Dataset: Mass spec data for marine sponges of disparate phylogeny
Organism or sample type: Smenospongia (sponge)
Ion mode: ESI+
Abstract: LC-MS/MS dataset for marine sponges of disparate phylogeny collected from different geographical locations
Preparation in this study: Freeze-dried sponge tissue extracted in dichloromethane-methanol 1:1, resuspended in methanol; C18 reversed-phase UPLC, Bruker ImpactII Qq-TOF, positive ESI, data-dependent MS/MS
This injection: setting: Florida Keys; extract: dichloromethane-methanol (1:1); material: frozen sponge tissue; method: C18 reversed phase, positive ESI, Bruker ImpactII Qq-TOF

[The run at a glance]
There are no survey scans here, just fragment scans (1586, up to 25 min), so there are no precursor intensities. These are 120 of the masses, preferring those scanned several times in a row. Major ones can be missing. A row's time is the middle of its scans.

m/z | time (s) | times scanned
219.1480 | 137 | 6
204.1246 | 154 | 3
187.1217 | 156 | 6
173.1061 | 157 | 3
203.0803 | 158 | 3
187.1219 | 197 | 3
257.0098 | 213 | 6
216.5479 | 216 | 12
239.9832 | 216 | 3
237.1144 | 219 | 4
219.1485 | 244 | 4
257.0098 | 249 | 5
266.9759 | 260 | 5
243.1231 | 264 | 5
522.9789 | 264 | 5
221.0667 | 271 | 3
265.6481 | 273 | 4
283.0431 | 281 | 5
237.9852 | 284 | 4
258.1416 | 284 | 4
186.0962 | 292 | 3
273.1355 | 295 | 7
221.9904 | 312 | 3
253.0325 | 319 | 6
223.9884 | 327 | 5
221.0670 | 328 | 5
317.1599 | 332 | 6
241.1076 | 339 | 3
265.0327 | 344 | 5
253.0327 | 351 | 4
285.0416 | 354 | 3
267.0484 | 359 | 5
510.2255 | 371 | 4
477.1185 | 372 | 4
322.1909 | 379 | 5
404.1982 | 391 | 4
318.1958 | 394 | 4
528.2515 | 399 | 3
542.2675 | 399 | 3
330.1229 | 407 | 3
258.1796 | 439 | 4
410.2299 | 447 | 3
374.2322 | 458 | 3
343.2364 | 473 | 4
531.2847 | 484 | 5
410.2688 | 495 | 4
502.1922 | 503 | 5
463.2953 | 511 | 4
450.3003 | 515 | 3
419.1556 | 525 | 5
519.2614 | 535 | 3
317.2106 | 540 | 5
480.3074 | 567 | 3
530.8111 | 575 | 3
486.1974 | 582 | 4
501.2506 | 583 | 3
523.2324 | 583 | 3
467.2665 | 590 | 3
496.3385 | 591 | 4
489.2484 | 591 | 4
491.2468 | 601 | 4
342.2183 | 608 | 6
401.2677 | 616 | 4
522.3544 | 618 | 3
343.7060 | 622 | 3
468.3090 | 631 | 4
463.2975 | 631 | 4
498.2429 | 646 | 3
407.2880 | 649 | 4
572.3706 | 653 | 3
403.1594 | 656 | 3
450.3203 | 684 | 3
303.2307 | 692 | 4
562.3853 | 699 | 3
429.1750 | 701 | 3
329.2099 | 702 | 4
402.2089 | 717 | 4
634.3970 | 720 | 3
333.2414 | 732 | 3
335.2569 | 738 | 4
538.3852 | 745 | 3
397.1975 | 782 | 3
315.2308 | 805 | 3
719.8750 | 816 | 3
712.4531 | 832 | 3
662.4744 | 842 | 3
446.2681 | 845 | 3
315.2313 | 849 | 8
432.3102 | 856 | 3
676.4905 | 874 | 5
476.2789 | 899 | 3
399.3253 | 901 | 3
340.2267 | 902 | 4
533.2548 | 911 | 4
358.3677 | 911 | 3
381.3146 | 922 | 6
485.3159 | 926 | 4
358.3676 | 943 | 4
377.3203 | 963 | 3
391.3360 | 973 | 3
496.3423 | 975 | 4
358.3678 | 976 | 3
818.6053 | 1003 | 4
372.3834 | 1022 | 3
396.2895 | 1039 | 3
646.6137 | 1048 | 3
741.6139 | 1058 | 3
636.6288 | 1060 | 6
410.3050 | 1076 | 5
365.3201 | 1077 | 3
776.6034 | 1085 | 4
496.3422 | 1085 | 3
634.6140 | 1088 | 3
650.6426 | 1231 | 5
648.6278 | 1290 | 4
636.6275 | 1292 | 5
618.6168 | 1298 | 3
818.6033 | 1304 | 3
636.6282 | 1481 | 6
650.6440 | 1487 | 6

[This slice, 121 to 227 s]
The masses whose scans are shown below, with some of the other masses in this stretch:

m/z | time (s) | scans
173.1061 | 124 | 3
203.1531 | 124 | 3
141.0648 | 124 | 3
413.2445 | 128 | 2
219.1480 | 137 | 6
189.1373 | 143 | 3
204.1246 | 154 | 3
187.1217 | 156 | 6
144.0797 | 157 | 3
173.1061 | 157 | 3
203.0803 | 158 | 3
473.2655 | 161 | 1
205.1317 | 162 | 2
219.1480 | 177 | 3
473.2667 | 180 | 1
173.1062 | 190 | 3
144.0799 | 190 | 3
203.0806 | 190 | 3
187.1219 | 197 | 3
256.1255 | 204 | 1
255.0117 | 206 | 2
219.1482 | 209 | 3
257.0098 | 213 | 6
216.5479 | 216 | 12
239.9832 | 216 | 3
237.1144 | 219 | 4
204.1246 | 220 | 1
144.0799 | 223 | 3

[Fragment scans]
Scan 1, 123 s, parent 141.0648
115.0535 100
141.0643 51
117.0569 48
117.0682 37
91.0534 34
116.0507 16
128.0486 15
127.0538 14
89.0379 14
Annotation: Fragments with one fitting formula: 91.0534 C7H7+. No confident formula. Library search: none.

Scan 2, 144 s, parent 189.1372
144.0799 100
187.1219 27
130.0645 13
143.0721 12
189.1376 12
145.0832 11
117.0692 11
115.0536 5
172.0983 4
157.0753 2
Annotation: Ion C12H17N2+, likely [M+H]+ of C12H16N2; structure open. Confidence 1.00.
Fragment ions: m/z 115.0536 C9H7+; m/z 117.0692 C9H9+; m/z 130.0645 C9H8N+; m/z 143.0721 C10H9N+•; m/z 144.0799 C10H10N+; m/z 189.1376 precursor

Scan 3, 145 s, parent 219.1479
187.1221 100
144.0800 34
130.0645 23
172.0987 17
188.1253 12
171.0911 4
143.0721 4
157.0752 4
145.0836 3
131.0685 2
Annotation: Ion C13H19N2O+, likely [M+H]+ of C13H18N2O; structure open. Confidence 0.97. Class: Indoles and derivatives.
Structure candidates for C13H18N2O [M+H]+, most likely first: COC(CN(C)C)c1c[nH]c2ccccc12 (in silico) 0.16; other 0.84
Fragment ions: m/z 130.0645 C9H8N+; m/z 144.0800 C10H10N+; m/z 171.0911 C11H11N2+; m/z 172.0987 C11H12N2+•; m/z 187.1221 C12H15N2+

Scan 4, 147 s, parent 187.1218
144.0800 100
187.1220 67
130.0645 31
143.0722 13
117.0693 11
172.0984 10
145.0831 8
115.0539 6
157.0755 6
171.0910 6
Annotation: Composition C12H15N2+; not identified further. May be an in-source fragment. Confidence 0.97.
Fragment ions: m/z 115.0539 C9H7+; m/z 117.0693 C9H9+; m/z 130.0645 C9H8N+; m/z 143.0722 C10H9N+•; m/z 144.0800 C10H10N+; m/z 157.0755 C10H9N2+; m/z 171.0910 C11H11N2+; m/z 187.1220 precursor

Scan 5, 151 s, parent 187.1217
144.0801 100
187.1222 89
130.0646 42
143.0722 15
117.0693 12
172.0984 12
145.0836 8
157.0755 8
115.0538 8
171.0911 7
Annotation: Ion C12H15N2+, likely [M+H]+ of C12H14N2; structure open. Confidence 0.95.
Fragment ions: m/z 115.0538 C9H7+; m/z 117.0693 C9H9+; m/z 130.0646 C9H8N+; m/z 143.0722 C10H9N+•; m/z 144.0801 C10H10N+; m/z 157.0755 C10H9N2+; m/z 171.0911 C11H11N2+; m/z 172.0984 C11H12N2+•; m/z 187.1222 precursor

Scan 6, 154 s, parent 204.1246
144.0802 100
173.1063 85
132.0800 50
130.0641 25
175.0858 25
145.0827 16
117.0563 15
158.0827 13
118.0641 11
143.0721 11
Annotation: Tentative composition C10H14N5+.

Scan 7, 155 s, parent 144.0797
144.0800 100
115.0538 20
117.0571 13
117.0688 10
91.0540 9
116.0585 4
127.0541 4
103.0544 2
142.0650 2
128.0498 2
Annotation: Composition C10H10N+; not identified further. Confidence 1.00. Class: Indoles and derivatives.
Fragment ions: m/z 91.0540 C7H7+; m/z 103.0544 C8H7+; m/z 115.0538 C9H7+; m/z 117.0571 C8H7N+•; m/z 117.0688 C9H9+; m/z 127.0541 C10H7+; m/z 128.0498 C9H6N+; m/z 144.0800 precursor

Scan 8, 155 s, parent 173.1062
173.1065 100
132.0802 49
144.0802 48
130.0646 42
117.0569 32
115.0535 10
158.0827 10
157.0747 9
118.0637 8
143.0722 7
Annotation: Composition C11H13N2+; not identified further. Confidence 1.00. Class: Indoles and derivatives.
Fragment ions: m/z 115.0535 C9H7+; m/z 117.0569 C8H7N+•; m/z 130.0646 C9H8N+; m/z 132.0802 C9H10N+; m/z 143.0722 C10H9N+•; m/z 144.0802 C10H10N+; m/z 157.0747 C10H9N2+; m/z 158.0827 C10H10N2+•; m/z 173.1065 precursor

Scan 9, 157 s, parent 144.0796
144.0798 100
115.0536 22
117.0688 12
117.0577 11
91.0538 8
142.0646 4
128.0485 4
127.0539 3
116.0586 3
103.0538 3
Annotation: Composition C10H10N+; not identified further. Confidence 1.00. Class: Indoles and derivatives.
Fragment ions: m/z 91.0538 C7H7+; m/z 103.0538 C8H7+; m/z 115.0536 C9H7+; m/z 117.0577 C8H7N+•; m/z 117.0688 C9H9+; m/z 127.0539 C10H7+; m/z 128.0485 C9H6N+; m/z 144.0798 precursor

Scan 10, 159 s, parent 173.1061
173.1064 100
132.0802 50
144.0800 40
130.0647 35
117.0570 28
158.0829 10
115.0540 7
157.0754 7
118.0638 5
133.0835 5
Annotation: Composition C11H13N2+; not identified further. Confidence 1.00. Class: Indoles and derivatives.
Fragment ions: m/z 115.0540 C9H7+; m/z 117.0570 C8H7N+•; m/z 130.0647 C9H8N+; m/z 132.0802 C9H10N+; m/z 144.0800 C10H10N+; m/z 157.0754 C10H9N2+; m/z 158.0829 C10H10N2+•; m/z 173.1064 precursor

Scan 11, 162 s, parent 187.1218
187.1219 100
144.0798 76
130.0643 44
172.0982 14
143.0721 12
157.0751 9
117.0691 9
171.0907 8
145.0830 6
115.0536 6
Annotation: Composition C12H15N2+; not identified further. Confidence 0.97.
Fragment ions: m/z 115.0536 C9H7+; m/z 117.0691 C9H9+; m/z 130.0643 C9H8N+; m/z 143.0721 C10H9N+•; m/z 144.0798 C10H10N+; m/z 157.0751 C10H9N2+; m/z 171.0907 C11H11N2+; m/z 172.0982 C11H12N2+•; m/z 187.1219 precursor

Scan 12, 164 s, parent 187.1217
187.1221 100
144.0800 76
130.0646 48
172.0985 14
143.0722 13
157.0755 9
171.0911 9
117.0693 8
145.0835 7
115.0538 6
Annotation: Composition C12H15N2+; not identified further. Confidence 0.97.
Fragment ions: m/z 115.0538 C9H7+; m/z 117.0693 C9H9+; m/z 130.0646 C9H8N+; m/z 143.0722 C10H9N+•; m/z 144.0800 C10H10N+; m/z 157.0755 C10H9N2+; m/z 171.0911 C11H11N2+; m/z 172.0985 C11H12N2+•; m/z 187.1221 precursor

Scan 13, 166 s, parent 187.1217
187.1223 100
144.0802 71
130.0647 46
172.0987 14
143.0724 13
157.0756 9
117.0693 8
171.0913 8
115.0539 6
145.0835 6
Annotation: Ion C12H15N2+, likely [M+H]+ of C12H14N2; structure open. Confidence 0.95.
Fragment ions: m/z 115.0539 C9H7+; m/z 117.0693 C9H9+; m/z 130.0647 C9H8N+; m/z 143.0724 C10H9N+•; m/z 144.0802 C10H10N+; m/z 157.0756 C10H9N2+; m/z 171.0913 C11H11N2+; m/z 172.0987 C11H12N2+•; m/z 187.1223 precursor

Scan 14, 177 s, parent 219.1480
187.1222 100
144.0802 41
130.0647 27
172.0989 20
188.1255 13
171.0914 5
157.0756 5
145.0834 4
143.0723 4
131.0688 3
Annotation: Ion C13H19N2O+, likely [M+H]+ of C13H18N2O; structure open. Confidence 0.97. Class: Indoles and derivatives.
Structure candidates for C13H18N2O [M+H]+, most likely first: COC(CN(C)C)c1c[nH]c2ccccc12 (in silico) 0.16; other 0.84
Fragment ions: m/z 130.0647 C9H8N+; m/z 144.0802 C10H10N+; m/z 157.0756 C10H9N2+; m/z 171.0914 C11H11N2+; m/z 172.0989 C11H12N2+•; m/z 187.1222 C12H15N2+

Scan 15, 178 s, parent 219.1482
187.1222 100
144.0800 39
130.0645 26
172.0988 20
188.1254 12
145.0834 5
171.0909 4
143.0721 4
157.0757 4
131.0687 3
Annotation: Ion C13H19N2O+, likely [M+H]+ of C13H18N2O; structure open. Confidence 0.97. Class: Indoles and derivatives.
Structure candidates for C13H18N2O [M+H]+, most likely first: COC(CN(C)C)c1c[nH]c2ccccc12 (in silico) 0.16; other 0.84
Fragment ions: m/z 130.0645 C9H8N+; m/z 144.0800 C10H10N+; m/z 157.0757 C10H9N2+; m/z 171.0909 C11H11N2+; m/z 172.0988 C11H12N2+•; m/z 187.1222 C12H15N2+

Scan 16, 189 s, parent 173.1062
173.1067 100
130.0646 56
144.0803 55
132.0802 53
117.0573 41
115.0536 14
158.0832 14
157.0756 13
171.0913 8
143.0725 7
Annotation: Composition C11H13N2+; not identified further. Confidence 1.00. Class: Indoles and derivatives.
Fragment ions: m/z 115.0536 C9H7+; m/z 117.0573 C8H7N+•; m/z 130.0646 C9H8N+; m/z 132.0802 C9H10N+; m/z 143.0725 C10H9N+•; m/z 144.0803 C10H10N+; m/z 157.0756 C10H9N2+; m/z 158.0832 C10H10N2+•; m/z 173.1067 precursor

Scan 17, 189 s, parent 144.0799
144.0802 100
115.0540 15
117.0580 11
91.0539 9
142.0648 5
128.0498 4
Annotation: Composition C10H10N+; not identified further. Confidence 0.96.
Fragment ions: m/z 91.0539 C7H7+; m/z 115.0540 C9H7+; m/z 128.0498 C9H6N+; m/z 144.0802 precursor

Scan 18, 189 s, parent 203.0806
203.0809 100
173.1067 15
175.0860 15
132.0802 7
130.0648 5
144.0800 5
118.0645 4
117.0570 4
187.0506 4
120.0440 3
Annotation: Ion C11H11N2O2+, likely [M+H]+ of C11H10N2O2; structure open. Confidence 0.85.
Fragment ions: m/z 117.0570 C8H7N+•; m/z 118.0645 C8H8N+; m/z 120.0440 C7H6NO+; m/z 130.0648 C9H8N+; m/z 132.0802 C9H10N+; m/z 144.0800 C10H10N+; m/z 175.0860 C10H11N2O+; m/z 187.0506 C10H7N2O2+; m/z 203.0809 precursor

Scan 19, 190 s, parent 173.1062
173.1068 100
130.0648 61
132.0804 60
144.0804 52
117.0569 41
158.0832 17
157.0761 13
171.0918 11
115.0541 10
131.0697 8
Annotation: Composition C11H13N2+; not identified further. Confidence 1.00. Class: Indoles and derivatives.
Fragment ions: m/z 115.0541 C9H7+; m/z 117.0569 C8H7N+•; m/z 130.0648 C9H8N+; m/z 132.0804 C9H10N+; m/z 144.0804 C10H10N+; m/z 157.0761 C10H9N2+; m/z 158.0832 C10H10N2+•; m/z 173.1068 precursor

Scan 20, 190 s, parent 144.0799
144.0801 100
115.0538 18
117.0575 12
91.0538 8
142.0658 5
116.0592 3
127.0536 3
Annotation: Composition C10H10N+; not identified further. Confidence 1.00. Class: Indoles and derivatives.
Fragment ions: m/z 91.0538 C7H7+; m/z 115.0538 C9H7+; m/z 117.0575 C8H7N+•; m/z 127.0536 C10H7+; m/z 144.0801 precursor

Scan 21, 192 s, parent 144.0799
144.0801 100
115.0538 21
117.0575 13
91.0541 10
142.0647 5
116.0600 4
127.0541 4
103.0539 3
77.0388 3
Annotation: Composition C10H10N+; not identified further. Confidence 1.00. Class: Indoles and derivatives.
Fragment ions: m/z 77.0388 C6H5+; m/z 91.0541 C7H7+; m/z 103.0539 C8H7+; m/z 115.0538 C9H7+; m/z 117.0575 C8H7N+•; m/z 127.0541 C10H7+; m/z 144.0801 precursor

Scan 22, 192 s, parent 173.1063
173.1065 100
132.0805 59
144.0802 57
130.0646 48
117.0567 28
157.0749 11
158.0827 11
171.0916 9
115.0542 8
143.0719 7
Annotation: Composition C11H13N2+; not identified further. Confidence 1.00. Class: Indoles and derivatives.
Fragment ions: m/z 115.0542 C9H7+; m/z 117.0567 C8H7N+•; m/z 130.0646 C9H8N+; m/z 132.0805 C9H10N+; m/z 143.0719 C10H9N+•; m/z 144.0802 C10H10N+; m/z 157.0749 C10H9N2+; m/z 158.0827 C10H10N2+•; m/z 173.1065 precursor

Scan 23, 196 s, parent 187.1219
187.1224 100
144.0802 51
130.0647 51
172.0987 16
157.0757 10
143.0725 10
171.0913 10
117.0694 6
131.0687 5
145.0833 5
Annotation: Ion C12H15N2+, likely [M+H]+ of C12H14N2; structure open. Confidence 0.95.
Fragment ions: m/z 117.0694 C9H9+; m/z 130.0647 C9H8N+; m/z 143.0725 C10H9N+•; m/z 144.0802 C10H10N+; m/z 157.0757 C10H9N2+; m/z 171.0913 C11H11N2+; m/z 172.0987 C11H12N2+•; m/z 187.1224 precursor

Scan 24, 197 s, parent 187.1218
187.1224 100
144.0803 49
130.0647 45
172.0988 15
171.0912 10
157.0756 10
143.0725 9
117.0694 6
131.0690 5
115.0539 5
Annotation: Ion C12H15N2+, likely [M+H]+ of C12H14N2; structure open. Confidence 0.95.
Fragment ions: m/z 115.0539 C9H7+; m/z 117.0694 C9H9+; m/z 130.0647 C9H8N+; m/z 143.0725 C10H9N+•; m/z 144.0803 C10H10N+; m/z 157.0756 C10H9N2+; m/z 171.0912 C11H11N2+; m/z 172.0988 C11H12N2+•; m/z 187.1224 precursor

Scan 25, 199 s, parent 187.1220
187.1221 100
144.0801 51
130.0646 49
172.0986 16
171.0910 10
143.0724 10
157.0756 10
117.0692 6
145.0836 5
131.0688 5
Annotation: Ion C12H15N2+, likely [M+H]+ of C12H14N2; structure open. Confidence 0.95.
Fragment ions: m/z 117.0692 C9H9+; m/z 130.0646 C9H8N+; m/z 143.0724 C10H9N+•; m/z 144.0801 C10H10N+; m/z 157.0756 C10H9N2+; m/z 171.0910 C11H11N2+; m/z 172.0986 C11H12N2+•; m/z 187.1221 precursor

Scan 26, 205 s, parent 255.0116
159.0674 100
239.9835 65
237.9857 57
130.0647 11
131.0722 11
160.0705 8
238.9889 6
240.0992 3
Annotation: Ion C10H12BrN2O+, likely [M+H]+ of C10H11BrN2O; structure open. Confidence 0.99. Class: Indoles and derivatives.
Structure candidates for C10H11BrN2O [M+H]+, most likely first: NCCc1c[nH]c2cc(Br)c(O)cc12 (in silico) 0.14; 3-(2-aminoethyl)-4-bromo-1H-indol-5-ol, NCCc1c[nH]c2ccc(O)c(Br)c12 0.12; 3-(2-aminoethyl)-5-bromo-1H-indol-6-ol, NCCc1c[nH]c2cc(O)c(Br)cc12 (in silico) 0.03; other 0.71
Fragment ions: m/z 130.0647 C9H8N+; m/z 131.0722 C9H9N+•; m/z 159.0674 C10H9NO+•; m/z 237.9857 C10H9BrNO+

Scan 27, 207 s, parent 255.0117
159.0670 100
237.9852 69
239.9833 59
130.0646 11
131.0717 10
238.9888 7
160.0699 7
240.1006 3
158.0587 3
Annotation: Ion C10H12BrN2O+, likely [M+H]+ of C10H11BrN2O; structure open. Confidence 0.99. Class: Indoles and derivatives.
Structure candidates for C10H11BrN2O [M+H]+, most likely first: NCCc1c[nH]c2cc(Br)c(O)cc12 (in silico) 0.14; 3-(2-aminoethyl)-4-bromo-1H-indol-5-ol, NCCc1c[nH]c2ccc(O)c(Br)c12 0.12; 3-(2-aminoethyl)-5-bromo-1H-indol-6-ol, NCCc1c[nH]c2cc(O)c(Br)cc12 (in silico) 0.03; other 0.71
Fragment ions: m/z 130.0646 C9H8N+; m/z 131.0717 C9H9N+•; m/z 159.0670 C10H9NO+•; m/z 237.9852 C10H9BrNO+

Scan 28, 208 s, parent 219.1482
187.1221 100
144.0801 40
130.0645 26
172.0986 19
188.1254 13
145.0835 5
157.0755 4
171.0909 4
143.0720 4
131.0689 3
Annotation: Ion C13H19N2O+, likely [M+H]+ of C13H18N2O; structure open. Confidence 0.97. Class: Indoles and derivatives.
Structure candidates for C13H18N2O [M+H]+, most likely first: COC(CN(C)C)c1c[nH]c2ccccc12 (in silico) 0.16; other 0.84
Fragment ions: m/z 130.0645 C9H8N+; m/z 144.0801 C10H10N+; m/z 157.0755 C10H9N2+; m/z 171.0909 C11H11N2+; m/z 172.0986 C11H12N2+•; m/z 187.1221 C12H15N2+

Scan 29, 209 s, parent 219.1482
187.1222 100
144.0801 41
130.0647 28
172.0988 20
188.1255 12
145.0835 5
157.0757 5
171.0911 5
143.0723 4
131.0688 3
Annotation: Ion C13H19N2O+, likely [M+H]+ of C13H18N2O; structure open. Confidence 0.97. Class: Indoles and derivatives.
Structure candidates for C13H18N2O [M+H]+, most likely first: COC(CN(C)C)c1c[nH]c2ccccc12 (in silico) 0.16; other 0.84
Fragment ions: m/z 130.0647 C9H8N+; m/z 144.0801 C10H10N+; m/z 157.0757 C10H9N2+; m/z 171.0911 C11H11N2+; m/z 172.0988 C11H12N2+•; m/z 187.1222 C12H15N2+

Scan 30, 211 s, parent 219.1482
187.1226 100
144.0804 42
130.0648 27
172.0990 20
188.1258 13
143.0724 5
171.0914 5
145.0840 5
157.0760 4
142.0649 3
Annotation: Ion C13H19N2O+, likely [M+H]+ of C13H18N2O; structure open. Confidence 0.97.
Structure candidates for C13H18N2O [M+H]+, most likely first: COC(CN(C)C)c1c[nH]c2ccccc12 (in silico) 0.16; other 0.84
Fragment ions: m/z 130.0648 C9H8N+; m/z 144.0804 C10H10N+; m/z 157.0760 C10H9N2+; m/z 171.0914 C11H11N2+; m/z 172.0990 C11H12N2+•; m/z 187.1226 C12H15N2+

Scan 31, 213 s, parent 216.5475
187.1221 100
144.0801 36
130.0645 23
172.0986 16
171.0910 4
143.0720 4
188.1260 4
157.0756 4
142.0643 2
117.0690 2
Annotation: No confident formula. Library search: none.

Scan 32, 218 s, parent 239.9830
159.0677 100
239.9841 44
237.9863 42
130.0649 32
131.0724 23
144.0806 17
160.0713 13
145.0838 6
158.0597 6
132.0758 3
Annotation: No confident formula. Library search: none.

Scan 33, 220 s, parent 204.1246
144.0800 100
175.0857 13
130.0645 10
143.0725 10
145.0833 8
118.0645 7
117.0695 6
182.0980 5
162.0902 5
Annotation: Tentative composition C10H14N5+.

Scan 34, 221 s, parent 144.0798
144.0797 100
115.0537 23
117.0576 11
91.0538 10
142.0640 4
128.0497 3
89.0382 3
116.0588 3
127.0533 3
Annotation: Composition C10H10N+; not identified further. Confidence 1.00. Class: Indoles and derivatives.
Fragment ions: m/z 89.0382 C7H5+; m/z 91.0538 C7H7+; m/z 115.0537 C9H7+; m/z 117.0576 C8H7N+•; m/z 127.0533 C10H7+; m/z 128.0497 C9H6N+; m/z 144.0797 precursor

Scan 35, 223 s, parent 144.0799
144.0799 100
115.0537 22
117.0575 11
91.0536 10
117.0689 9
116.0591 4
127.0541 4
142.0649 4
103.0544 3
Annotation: Composition C10H10N+; not identified further. Confidence 1.00.
Fragment ions: m/z 91.0536 C7H7+; m/z 103.0544 C8H7+; m/z 115.0537 C9H7+; m/z 117.0575 C8H7N+•; m/z 117.0689 C9H9+; m/z 127.0541 C10H7+; m/z 144.0799 precursor

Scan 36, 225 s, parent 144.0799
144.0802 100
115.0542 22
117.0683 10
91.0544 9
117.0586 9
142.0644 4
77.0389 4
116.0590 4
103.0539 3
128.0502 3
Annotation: Composition C10H10N+; not identified further. Confidence 1.00. Class: Indoles and derivatives.
Fragment ions: m/z 77.0389 C6H5+; m/z 91.0544 C7H7+; m/z 103.0539 C8H7+; m/z 115.0542 C9H7+; m/z 144.0802 precursor

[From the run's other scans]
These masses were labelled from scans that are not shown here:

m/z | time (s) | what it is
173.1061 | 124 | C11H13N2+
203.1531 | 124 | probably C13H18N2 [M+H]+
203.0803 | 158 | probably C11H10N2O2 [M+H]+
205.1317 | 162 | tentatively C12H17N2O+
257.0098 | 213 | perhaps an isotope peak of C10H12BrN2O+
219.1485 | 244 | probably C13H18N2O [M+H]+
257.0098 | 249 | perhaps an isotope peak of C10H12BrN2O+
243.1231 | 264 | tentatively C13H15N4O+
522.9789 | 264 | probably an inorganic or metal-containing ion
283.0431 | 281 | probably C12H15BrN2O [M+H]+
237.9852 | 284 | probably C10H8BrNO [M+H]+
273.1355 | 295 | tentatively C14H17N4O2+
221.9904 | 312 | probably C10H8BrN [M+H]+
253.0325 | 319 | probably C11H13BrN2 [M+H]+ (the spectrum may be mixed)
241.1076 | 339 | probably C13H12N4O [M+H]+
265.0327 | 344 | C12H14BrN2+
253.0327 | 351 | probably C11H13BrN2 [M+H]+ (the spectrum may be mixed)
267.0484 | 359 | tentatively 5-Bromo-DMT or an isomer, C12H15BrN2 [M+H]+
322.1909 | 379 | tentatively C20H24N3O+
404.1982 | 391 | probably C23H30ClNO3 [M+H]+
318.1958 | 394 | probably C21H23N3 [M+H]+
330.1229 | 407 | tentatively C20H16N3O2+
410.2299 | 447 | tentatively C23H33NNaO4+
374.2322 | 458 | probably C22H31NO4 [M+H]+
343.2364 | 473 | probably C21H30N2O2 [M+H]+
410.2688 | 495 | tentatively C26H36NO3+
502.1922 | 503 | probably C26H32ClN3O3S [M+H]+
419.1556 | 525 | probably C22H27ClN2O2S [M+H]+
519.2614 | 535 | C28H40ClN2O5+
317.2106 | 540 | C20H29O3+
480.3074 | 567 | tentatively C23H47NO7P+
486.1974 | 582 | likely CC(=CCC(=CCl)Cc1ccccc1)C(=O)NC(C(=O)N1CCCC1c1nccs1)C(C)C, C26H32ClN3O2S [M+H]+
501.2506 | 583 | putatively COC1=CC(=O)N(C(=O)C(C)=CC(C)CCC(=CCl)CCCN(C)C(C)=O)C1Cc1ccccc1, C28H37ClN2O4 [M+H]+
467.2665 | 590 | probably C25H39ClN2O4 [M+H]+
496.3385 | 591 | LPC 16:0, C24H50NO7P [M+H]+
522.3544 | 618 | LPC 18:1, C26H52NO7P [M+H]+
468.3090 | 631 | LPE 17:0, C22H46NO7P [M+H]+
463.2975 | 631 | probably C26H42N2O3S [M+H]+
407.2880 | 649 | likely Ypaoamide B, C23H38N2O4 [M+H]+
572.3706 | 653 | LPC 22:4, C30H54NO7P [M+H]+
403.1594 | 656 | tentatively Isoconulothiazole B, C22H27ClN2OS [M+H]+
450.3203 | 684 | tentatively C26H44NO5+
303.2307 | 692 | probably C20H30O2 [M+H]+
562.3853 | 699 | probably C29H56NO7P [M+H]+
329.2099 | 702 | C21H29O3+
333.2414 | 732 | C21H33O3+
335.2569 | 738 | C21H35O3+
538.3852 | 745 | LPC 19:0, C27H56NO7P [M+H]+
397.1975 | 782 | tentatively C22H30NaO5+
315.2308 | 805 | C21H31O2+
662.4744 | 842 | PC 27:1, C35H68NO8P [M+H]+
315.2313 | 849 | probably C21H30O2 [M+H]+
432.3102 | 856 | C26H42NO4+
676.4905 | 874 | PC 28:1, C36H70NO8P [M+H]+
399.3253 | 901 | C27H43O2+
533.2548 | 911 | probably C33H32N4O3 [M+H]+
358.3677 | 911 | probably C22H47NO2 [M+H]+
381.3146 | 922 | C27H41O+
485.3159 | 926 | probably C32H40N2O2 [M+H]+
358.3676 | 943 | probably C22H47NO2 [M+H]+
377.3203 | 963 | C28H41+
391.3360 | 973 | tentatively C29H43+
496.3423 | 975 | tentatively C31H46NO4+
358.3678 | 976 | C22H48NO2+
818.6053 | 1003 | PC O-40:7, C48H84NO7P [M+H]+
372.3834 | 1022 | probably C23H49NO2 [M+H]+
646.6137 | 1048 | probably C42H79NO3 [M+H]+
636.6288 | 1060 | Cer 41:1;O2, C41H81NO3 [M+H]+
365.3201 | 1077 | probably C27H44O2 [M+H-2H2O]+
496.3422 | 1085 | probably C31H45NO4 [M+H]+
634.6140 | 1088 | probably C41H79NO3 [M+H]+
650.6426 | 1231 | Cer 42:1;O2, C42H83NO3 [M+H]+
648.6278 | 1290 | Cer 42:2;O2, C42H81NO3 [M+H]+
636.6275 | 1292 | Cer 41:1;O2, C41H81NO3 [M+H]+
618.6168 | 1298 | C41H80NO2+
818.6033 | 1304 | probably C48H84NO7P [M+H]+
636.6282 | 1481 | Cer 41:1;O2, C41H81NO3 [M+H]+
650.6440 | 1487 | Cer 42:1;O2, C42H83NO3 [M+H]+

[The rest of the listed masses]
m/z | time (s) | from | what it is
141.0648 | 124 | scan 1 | no label
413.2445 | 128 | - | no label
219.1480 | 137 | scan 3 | probably C13H18N2O [M+H]+
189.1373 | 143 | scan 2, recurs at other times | probably C12H16N2 [M+H]+ (perhaps background, or a peak's tail)
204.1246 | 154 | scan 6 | tentatively C10H14N5+
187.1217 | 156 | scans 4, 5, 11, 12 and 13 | probably C12H14N2 [M+H]+
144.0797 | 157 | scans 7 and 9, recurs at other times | C10H10N+ (perhaps background, or a peak's tail)
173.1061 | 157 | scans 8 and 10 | C11H13N2+
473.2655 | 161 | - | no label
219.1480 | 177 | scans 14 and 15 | probably C13H18N2O [M+H]+
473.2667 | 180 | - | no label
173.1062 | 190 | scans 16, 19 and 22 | C11H13N2+
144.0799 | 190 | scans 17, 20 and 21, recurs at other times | C10H10N+ (perhaps background, or a peak's tail)
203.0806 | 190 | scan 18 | probably C11H10N2O2 [M+H]+
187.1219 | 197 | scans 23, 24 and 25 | probably C12H14N2 [M+H]+
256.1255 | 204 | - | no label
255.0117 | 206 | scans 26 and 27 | probably C10H11BrN2O [M+H]+
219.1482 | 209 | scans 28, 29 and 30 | probably C13H18N2O [M+H]+
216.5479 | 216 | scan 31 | no label
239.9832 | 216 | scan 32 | no label
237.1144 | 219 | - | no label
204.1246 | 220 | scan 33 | tentatively C10H14N5+
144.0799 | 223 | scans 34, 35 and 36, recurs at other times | C10H10N+ (perhaps background, or a peak's tail)
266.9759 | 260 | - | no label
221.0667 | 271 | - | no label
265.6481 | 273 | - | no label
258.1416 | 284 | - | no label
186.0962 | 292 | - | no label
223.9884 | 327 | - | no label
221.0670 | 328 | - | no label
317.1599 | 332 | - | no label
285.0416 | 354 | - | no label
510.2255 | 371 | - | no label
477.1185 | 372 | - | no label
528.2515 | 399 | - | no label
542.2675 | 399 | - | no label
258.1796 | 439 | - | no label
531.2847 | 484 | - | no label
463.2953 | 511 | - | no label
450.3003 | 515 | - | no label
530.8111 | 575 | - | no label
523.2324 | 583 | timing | probably [M+Na]+ of the molecule that gives 501.2506 (C28H37ClN2O4)
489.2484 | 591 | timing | probably [M+Na]+ of the molecule that gives 467.2665 (C25H39ClN2O4)
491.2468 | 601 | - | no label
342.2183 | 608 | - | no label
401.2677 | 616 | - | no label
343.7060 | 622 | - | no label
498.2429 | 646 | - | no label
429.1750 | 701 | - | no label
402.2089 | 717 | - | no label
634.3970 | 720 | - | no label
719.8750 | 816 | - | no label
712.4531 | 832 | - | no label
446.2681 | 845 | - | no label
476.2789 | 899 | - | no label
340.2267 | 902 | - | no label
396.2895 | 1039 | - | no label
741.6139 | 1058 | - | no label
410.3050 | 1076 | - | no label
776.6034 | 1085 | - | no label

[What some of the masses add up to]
- At 583 s, 2 masses probably come from one molecule, putatively COC1=CC(=O)N(C(=O)C(C)=CC(C)CCC(=CCl)CCCN(C)C(C)=O)C1Cc1ccccc1 (C28H37ClN2O4): 501.2506 [M+H]+ and 523.2324 [M+Na]+.
- At 590 s, 2 masses probably come from one molecule, C25H39ClN2O4: 467.2665 [M+H]+ and 489.2484 [M+Na]+.